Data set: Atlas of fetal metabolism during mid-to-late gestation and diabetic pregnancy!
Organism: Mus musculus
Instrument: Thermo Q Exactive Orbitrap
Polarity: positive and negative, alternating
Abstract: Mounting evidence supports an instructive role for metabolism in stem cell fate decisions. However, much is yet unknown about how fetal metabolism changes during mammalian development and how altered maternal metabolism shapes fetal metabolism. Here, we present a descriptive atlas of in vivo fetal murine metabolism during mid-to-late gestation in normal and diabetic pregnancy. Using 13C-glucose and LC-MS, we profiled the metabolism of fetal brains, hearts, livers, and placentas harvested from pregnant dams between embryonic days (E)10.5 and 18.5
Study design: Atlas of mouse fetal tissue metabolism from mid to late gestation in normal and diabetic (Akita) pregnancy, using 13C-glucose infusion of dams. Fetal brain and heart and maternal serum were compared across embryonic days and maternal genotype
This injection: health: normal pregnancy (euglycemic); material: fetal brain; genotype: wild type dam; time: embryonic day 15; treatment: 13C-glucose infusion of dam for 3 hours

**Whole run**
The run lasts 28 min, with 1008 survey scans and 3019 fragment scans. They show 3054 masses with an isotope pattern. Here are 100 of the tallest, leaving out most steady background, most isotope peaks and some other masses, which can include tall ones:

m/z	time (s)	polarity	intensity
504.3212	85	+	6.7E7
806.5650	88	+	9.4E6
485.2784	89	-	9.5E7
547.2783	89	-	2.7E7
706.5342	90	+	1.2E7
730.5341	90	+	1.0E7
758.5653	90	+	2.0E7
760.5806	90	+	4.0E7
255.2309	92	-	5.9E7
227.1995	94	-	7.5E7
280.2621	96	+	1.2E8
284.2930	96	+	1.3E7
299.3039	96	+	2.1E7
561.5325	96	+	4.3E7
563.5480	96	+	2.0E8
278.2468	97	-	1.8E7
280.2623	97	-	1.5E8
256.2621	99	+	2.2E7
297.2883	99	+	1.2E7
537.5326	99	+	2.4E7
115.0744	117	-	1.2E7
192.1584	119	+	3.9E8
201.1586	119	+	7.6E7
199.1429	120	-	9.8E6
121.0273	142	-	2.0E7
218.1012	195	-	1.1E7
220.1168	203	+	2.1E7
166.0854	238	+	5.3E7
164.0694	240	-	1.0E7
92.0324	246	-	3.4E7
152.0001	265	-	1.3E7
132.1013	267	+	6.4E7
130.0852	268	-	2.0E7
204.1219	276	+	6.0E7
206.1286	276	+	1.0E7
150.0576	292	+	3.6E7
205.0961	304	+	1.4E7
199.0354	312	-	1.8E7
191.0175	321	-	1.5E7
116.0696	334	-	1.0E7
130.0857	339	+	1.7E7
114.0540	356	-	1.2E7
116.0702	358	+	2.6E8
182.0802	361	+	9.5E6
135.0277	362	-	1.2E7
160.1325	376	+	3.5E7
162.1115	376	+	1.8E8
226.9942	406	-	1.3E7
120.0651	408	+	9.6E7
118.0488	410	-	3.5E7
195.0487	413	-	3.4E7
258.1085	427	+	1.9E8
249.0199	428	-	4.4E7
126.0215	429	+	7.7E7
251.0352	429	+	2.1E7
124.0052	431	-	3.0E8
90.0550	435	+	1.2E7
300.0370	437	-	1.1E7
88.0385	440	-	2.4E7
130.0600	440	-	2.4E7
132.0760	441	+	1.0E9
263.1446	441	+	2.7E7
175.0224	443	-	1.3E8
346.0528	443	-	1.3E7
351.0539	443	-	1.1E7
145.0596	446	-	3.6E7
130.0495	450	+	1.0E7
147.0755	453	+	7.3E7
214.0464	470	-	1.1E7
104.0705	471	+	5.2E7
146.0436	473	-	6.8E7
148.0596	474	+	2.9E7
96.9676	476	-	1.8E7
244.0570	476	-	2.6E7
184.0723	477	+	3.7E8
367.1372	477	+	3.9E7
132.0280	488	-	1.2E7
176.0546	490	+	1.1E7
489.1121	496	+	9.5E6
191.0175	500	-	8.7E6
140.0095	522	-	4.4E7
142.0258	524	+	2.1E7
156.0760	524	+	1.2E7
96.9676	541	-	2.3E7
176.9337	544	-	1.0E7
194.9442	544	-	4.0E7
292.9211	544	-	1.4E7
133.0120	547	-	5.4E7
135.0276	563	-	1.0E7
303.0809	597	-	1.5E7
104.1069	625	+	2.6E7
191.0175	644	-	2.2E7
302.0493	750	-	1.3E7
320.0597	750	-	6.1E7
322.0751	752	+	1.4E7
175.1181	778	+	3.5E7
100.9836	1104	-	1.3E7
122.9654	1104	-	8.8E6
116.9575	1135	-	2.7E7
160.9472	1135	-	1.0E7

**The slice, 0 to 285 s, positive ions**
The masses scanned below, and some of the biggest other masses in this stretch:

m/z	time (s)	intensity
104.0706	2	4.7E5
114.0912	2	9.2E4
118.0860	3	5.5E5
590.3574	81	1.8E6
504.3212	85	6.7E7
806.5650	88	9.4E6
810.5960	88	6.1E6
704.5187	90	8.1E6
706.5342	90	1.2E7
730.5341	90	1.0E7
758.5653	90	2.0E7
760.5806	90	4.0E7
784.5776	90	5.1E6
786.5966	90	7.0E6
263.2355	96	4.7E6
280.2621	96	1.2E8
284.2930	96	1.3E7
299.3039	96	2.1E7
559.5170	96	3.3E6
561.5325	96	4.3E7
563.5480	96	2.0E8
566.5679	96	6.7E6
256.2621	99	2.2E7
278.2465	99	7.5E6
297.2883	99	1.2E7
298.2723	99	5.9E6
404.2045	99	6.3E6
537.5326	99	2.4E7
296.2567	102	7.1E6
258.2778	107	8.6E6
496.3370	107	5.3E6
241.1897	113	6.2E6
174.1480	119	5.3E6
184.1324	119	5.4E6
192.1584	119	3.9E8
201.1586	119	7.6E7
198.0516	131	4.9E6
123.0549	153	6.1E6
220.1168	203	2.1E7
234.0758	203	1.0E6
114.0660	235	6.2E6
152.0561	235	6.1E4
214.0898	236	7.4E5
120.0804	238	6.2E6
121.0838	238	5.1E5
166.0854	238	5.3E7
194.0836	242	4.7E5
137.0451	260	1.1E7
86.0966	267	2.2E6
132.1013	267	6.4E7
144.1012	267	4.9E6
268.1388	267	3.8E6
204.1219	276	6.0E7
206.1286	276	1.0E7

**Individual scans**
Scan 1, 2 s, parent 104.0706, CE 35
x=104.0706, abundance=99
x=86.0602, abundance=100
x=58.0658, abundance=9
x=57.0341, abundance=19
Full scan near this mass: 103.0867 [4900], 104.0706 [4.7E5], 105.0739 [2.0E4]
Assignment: [M+H]+ of C4H9NO2; a weak lead is 3-aminoisobutanoic acid, CC(CN)C(=O)O or something close to it. Estimated probability 0.70.
Peak assignments: 57.0341 C3H5O+ (loss of CH5NO) | 58.0658 C3H8N+ (loss of CH2O2) | 86.0602 C4H8NO+ (loss of H2O) | 104.0706 C4H10NO2+ precursor
Candidates for C4H9NO2 [M+H]+, with the chance of each: 3-aminoisobutanoic acid, CC(CN)C(=O)O: 0.40 | none of these: 0.60

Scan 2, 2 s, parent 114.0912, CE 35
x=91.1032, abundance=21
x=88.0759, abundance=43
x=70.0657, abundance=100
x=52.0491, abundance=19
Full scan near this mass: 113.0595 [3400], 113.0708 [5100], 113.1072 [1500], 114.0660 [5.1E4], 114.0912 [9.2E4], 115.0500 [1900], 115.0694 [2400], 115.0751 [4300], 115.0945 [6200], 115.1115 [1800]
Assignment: Tentative composition C6H12NO+. Estimated probability 0.68.
Peak assignments: 70.0657 C4H8N+ (loss of C2H4O) | 88.0759 C4H10NO+ (loss of C2H2)

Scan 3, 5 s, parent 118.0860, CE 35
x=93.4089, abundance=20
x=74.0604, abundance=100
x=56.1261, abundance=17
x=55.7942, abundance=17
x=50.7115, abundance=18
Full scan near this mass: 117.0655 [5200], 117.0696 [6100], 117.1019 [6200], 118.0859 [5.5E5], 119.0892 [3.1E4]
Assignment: Ion formula C5H12NO2+; adduct and structure open. A better scan would help confirm this. Estimated probability 0.97.
Peak assignments: 74.0604 C3H8NO+ (loss of C2H4O)

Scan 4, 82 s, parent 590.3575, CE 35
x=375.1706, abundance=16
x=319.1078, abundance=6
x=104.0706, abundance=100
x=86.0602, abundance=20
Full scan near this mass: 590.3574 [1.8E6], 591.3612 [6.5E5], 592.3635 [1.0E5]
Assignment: Formula only (level 4): ion C33H53NO6P+; adduct uncertain.
Peak assignments: 86.0602 C4H8NO+ | 104.0706 C4H10NO2+ | 319.1078 C17H20O4P+ | 375.1706 C21H28O4P+

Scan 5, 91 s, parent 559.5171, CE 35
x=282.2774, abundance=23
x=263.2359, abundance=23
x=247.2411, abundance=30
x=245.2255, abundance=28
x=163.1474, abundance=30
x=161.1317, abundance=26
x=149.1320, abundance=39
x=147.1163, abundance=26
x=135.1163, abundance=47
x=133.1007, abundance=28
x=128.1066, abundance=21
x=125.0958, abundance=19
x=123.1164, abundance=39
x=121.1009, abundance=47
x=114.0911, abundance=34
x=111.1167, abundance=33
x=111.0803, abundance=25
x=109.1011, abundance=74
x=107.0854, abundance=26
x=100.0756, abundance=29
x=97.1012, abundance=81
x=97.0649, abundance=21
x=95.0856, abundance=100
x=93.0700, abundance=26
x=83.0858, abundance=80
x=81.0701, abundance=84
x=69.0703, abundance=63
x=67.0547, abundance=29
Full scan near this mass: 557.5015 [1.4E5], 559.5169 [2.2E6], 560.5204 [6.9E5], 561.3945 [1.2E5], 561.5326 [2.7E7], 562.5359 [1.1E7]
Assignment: Ion formula C36H67N2O2+; adduct and structure open. Estimated probability 0.95.
Peak assignments: 67.0547 C5H7+ | 69.0703 C5H9+ | 81.0701 C6H9+ | 83.0858 C6H11+ | 93.0700 C7H9+ | 95.0856 C7H11+ | 97.0649 C6H9O+ | 97.1012 C7H13+ | 100.0756 C5H10NO+ | 107.0854 C8H11+ | 109.1011 C8H13+ | 111.0803 C7H11O+ | 111.1167 C8H15+ | 114.0911 C6H12NO+ | 121.1009 C9H13+ | 123.1164 C9H15+ | 125.0958 C8H13O+ | 128.1066 C7H14NO+ | 133.1007 C10H13+ | 135.1163 C10H15+ | 147.1163 C11H15+ | 149.1320 C11H17+ | 161.1317 C12H17+ | 163.1474 C12H19+ | 245.2255 C18H29+ | 247.2411 C18H31+ | 263.2359 C18H31O+ | 282.2774 C18H36NO+

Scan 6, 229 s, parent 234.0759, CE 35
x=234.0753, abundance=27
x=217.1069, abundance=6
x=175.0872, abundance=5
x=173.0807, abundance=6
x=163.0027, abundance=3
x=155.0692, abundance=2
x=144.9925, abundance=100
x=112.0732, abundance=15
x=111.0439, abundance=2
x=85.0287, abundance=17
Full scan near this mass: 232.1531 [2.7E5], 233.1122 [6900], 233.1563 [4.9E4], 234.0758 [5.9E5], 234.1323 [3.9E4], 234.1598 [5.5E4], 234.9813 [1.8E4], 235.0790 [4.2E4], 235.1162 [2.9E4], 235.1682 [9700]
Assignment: Tentatively C[N+](C)(CCO)CCCS(=O)(=O)[O-] (C7H17NO4S, [M+Na]+). Estimated probability 0.57. Likely class: Organic sulfonic acids and derivatives.
Peak assignments: 85.0287 C4H5O2+ | 112.0732 C4H11NNaO+ | 144.9925 C3H6NaO3S+ (loss of C4H11NO) | 234.0753 C7H17NNaO4S+ precursor
Candidates for C7H17NO4S [M+Na]+, with the chance of each: C[N+](C)(CCO)CCCS(=O)(=O)[O-]: 0.57 | none of these: 0.43

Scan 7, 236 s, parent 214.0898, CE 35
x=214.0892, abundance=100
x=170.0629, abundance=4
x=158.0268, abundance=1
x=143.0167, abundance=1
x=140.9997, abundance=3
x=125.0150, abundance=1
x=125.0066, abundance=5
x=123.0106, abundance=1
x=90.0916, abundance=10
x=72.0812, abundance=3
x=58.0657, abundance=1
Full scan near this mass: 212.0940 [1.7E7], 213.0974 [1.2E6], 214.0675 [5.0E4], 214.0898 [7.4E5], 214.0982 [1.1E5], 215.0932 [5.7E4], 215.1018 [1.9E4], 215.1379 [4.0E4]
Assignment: Tentative composition C7H18NO4S+. The selected precursor is its M+2 isotope peak.

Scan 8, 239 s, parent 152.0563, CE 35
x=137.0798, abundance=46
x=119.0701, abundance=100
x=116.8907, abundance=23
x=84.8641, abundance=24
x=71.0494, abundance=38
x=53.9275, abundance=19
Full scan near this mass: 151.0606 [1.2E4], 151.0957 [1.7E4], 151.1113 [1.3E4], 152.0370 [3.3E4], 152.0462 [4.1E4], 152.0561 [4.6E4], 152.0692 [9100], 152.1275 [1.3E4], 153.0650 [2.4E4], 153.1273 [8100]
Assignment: No confident match or formula. The spectrum may be mixed.

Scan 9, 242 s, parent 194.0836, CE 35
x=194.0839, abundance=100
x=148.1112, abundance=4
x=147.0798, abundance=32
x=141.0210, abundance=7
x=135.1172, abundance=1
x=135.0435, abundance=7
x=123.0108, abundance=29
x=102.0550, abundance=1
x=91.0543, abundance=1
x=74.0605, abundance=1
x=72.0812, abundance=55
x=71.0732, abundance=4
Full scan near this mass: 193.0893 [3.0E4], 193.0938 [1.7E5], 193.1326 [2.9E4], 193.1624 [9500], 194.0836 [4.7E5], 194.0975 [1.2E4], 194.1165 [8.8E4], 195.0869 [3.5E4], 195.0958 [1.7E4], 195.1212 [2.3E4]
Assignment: Tentative composition C7H16NO3S+. Estimated probability 0.77.
Peak assignments: 72.0812 C4H10N+ | 123.0108 C3H7O3S+ (loss of C4H9N) | 194.0839 C7H16NO3S+ precursor

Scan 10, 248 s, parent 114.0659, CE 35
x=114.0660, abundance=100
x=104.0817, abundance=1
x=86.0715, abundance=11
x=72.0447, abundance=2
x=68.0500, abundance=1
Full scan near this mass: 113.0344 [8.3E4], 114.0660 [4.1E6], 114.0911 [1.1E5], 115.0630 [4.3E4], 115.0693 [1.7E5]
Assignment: Likely Creatinine, CN1CC(=O)NC1=N (C4H7N3O, [M+H]+). Estimated probability 0.71.
Peak assignments: 72.0447 C3H6NO+ (loss of CH2N2) | 86.0715 C3H8N3+ (loss of CO) | 114.0660 C4H8N3O+ precursor
Candidates, with the chance of each: Creatinine, CN1CC(=O)NC1=N as [M+H]+: 0.71 | Creatine, CN(CC(=O)O)C(=N)N as [M+H-H2O]+: 0.05 | none of these: 0.24

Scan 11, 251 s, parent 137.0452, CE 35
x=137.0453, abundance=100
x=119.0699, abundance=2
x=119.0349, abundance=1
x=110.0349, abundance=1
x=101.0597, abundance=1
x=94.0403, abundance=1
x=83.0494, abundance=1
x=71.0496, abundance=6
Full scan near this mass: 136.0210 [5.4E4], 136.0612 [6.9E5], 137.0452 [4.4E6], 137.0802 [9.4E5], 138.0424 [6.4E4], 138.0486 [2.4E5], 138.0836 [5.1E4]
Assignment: Ion formula C5H5N4O+; adduct and structure open.

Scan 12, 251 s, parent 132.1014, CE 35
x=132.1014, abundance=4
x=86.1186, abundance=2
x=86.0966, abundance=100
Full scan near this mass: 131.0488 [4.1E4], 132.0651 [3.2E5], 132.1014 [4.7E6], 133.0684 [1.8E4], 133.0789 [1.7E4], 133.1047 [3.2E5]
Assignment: Likely formula C6H13NO2 ([M+H]+, ion C6H14NO2+). Estimated probability 0.76. Likely class: Carboxylic acids and derivatives.
Peak assignments: 86.0966 C5H12N+ (loss of CH2O2) | 132.1014 C6H14NO2+ precursor
Candidates for C6H13NO2 [M+H]+, with the chance of each: Isoleucine, CCC(C)C(N)C(=O)O: 0.27 | Leucine, CC(C)CC(N)C(=O)O: 0.05 | none of these: 0.68

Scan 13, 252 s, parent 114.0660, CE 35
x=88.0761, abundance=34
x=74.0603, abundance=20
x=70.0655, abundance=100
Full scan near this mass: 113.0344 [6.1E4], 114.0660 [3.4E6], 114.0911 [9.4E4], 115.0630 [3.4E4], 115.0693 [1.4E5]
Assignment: Tentative composition C4H8N3O+.

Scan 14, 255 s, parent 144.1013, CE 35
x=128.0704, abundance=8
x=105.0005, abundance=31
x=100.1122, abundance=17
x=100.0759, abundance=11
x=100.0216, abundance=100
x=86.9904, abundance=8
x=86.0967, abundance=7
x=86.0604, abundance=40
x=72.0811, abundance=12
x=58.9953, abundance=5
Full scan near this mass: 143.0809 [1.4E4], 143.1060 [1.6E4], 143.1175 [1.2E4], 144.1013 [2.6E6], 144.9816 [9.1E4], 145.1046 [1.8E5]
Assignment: Ion formula C7H14NO2+; adduct and structure open. Much of the strong signal is not assigned to this ion.

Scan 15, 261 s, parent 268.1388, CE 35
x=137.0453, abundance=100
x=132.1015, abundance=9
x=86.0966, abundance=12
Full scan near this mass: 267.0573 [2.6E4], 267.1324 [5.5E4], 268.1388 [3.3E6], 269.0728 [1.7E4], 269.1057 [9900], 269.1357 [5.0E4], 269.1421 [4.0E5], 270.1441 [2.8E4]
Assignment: Likely formula C11H17N5O3 ([M+H]+, ion C11H18N5O3+). Estimated probability 0.90. Likely class: Carboxylic acids and derivatives.
Peak assignments: 86.0966 C5H12N+ | 132.1015 C6H14NO2+ | 137.0453 C5H5N4O+

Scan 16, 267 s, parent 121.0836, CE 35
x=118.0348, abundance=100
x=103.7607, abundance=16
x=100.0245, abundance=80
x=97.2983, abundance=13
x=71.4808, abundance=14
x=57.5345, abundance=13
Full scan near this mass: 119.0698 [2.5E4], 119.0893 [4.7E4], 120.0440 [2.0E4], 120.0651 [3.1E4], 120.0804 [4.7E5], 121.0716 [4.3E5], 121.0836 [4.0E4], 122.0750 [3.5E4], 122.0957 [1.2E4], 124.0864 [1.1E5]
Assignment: Tentative composition C8H10N+. The selected precursor is its M+1 isotope peak. The spectrum may be mixed.

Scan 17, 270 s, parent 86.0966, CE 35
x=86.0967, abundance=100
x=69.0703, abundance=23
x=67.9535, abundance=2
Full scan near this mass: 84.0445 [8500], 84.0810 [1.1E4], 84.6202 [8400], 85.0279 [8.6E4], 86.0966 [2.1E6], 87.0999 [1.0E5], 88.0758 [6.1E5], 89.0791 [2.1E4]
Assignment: This mass peaks at the same time as that of scan 12, whose fragments include this mass, so it may be a piece broken off in the ion source. Without that clue: Ion formula C5H12N+; adduct and structure open. Estimated probability 1.00.
Peak assignments: 69.0703 C5H9+ (loss of NH3) | 86.0967 C5H12N+ precursor

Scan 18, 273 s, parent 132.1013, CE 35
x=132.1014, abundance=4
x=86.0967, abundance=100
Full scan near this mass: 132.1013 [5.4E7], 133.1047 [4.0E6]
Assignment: Likely formula C6H13NO2 ([M+H]+, ion C6H14NO2+). Estimated probability 0.77. Likely class: Carboxylic acids and derivatives.
Peak assignments: 86.0967 C5H12N+ (loss of CH2O2) | 132.1014 C6H14NO2+ precursor
Candidates for C6H13NO2 [M+H]+, with the chance of each: Leucine, CC(C)CC(N)C(=O)O: 0.32 | Isoleucine, CCC(C)C(N)C(=O)O: 0.10 | Norleucine, CCCCC(N)C(=O)O: 0.04 | none of these: 0.54

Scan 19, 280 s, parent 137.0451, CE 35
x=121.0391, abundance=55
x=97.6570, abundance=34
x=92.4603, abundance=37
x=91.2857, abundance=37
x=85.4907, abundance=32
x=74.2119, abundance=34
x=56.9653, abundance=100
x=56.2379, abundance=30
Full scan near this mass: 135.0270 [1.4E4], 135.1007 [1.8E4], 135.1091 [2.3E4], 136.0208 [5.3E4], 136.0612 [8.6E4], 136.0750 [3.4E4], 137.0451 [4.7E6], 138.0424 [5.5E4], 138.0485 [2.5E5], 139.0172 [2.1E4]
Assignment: Tentative composition C5H5N4O+. A better scan would help confirm this. Much of the strong signal is not assigned to this ion.

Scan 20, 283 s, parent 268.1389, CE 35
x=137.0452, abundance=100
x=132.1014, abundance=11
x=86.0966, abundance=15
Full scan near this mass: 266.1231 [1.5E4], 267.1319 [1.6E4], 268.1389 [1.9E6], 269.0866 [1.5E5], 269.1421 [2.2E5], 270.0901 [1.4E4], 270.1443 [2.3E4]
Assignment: Likely formula C11H17N5O3 ([M+H]+, ion C11H18N5O3+). Estimated probability 0.84. Likely class: Carboxylic acids and derivatives. A better scan would help confirm this.
Peak assignments: 86.0966 C5H12N+ | 132.1014 C6H14NO2+ | 137.0452 C5H5N4O+

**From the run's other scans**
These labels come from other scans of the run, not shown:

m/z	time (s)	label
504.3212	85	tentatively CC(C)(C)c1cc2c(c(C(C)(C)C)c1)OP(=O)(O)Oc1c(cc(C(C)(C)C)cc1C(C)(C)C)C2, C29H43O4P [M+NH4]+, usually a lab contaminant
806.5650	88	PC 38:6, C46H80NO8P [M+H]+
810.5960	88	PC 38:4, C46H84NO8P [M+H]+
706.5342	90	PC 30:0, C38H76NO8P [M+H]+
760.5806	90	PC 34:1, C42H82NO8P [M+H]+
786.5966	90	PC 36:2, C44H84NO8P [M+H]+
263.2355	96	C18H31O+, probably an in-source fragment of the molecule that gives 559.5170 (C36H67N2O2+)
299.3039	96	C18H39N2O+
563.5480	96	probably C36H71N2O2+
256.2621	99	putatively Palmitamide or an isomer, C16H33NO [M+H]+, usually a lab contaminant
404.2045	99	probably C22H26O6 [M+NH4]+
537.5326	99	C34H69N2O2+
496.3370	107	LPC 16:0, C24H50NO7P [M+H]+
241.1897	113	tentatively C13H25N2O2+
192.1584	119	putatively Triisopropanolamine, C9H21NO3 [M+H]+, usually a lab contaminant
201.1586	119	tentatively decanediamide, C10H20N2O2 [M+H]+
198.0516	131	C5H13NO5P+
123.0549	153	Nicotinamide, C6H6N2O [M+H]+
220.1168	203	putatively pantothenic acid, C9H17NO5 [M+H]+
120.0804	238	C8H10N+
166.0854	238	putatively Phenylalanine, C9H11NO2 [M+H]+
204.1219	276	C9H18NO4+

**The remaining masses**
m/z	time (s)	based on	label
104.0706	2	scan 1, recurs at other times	tentatively 3-aminoisobutanoic acid or an isomer, C4H9NO2 [M+H]+ (perhaps background, or a peak's tail)
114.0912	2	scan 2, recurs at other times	tentatively C6H12NO+ (perhaps background, or a peak's tail)
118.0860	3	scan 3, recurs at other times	probably C5H12NO2+ (perhaps background, or a peak's tail)
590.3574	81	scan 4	C33H53NO6P+
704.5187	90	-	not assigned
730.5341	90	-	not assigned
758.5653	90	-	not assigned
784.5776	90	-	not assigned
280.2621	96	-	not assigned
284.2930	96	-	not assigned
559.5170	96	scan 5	C36H67N2O2+
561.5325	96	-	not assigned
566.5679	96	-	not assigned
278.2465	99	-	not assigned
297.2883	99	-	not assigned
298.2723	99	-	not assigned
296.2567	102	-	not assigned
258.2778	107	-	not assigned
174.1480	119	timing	probably [M+H-H2O]+ of the molecule that gives 192.1584 (putatively Triisopropanolamine), usually a lab contaminant
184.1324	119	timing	probably [M+H-NH3]+ of the molecule that gives 201.1586 (tentatively decanediamide)
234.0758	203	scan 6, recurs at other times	tentatively C[N+](C)(CCO)CCCS(=O)(=O)[O-], C7H17NO4S [M+Na]+, usually a lab contaminant (perhaps background, or a peak's tail)
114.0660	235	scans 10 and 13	likely Creatinine, C4H7N3O [M+H]+
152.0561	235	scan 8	not assigned
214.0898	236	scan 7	perhaps an isotope peak of C7H18NO4S+
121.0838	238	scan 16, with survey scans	probably an isotope peak of 120.0804
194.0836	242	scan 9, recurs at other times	tentatively C7H16NO3S+ (perhaps background, or a peak's tail)
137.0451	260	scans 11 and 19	probably C5H5N4O+
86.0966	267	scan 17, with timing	C5H12N+, probably an in-source fragment of the molecule that gives 132.1013 (C6H13NO2)
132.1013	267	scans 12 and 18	probably C6H13NO2 [M+H]+
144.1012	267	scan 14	probably C7H14NO2+ (the spectrum may be mixed)
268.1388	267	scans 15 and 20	probably C11H17N5O3 [M+H]+
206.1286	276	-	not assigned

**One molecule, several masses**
- At 119 s, 2 masses probably come from one molecule, putatively Triisopropanolamine (C9H21NO3), usually a lab contaminant: 192.1584 [M+H]+ and 174.1480 [M+H-H2O]+.
- At 119 s, 2 masses probably come from one molecule, tentatively decanediamide (C10H20N2O2): 201.1586 [M+H]+ and 184.1324 [M+H-NH3]+.
- At 267 s, 2 masses probably come from one molecule, C6H13NO2: 132.1013 [M+H]+ and 86.0966 fragment.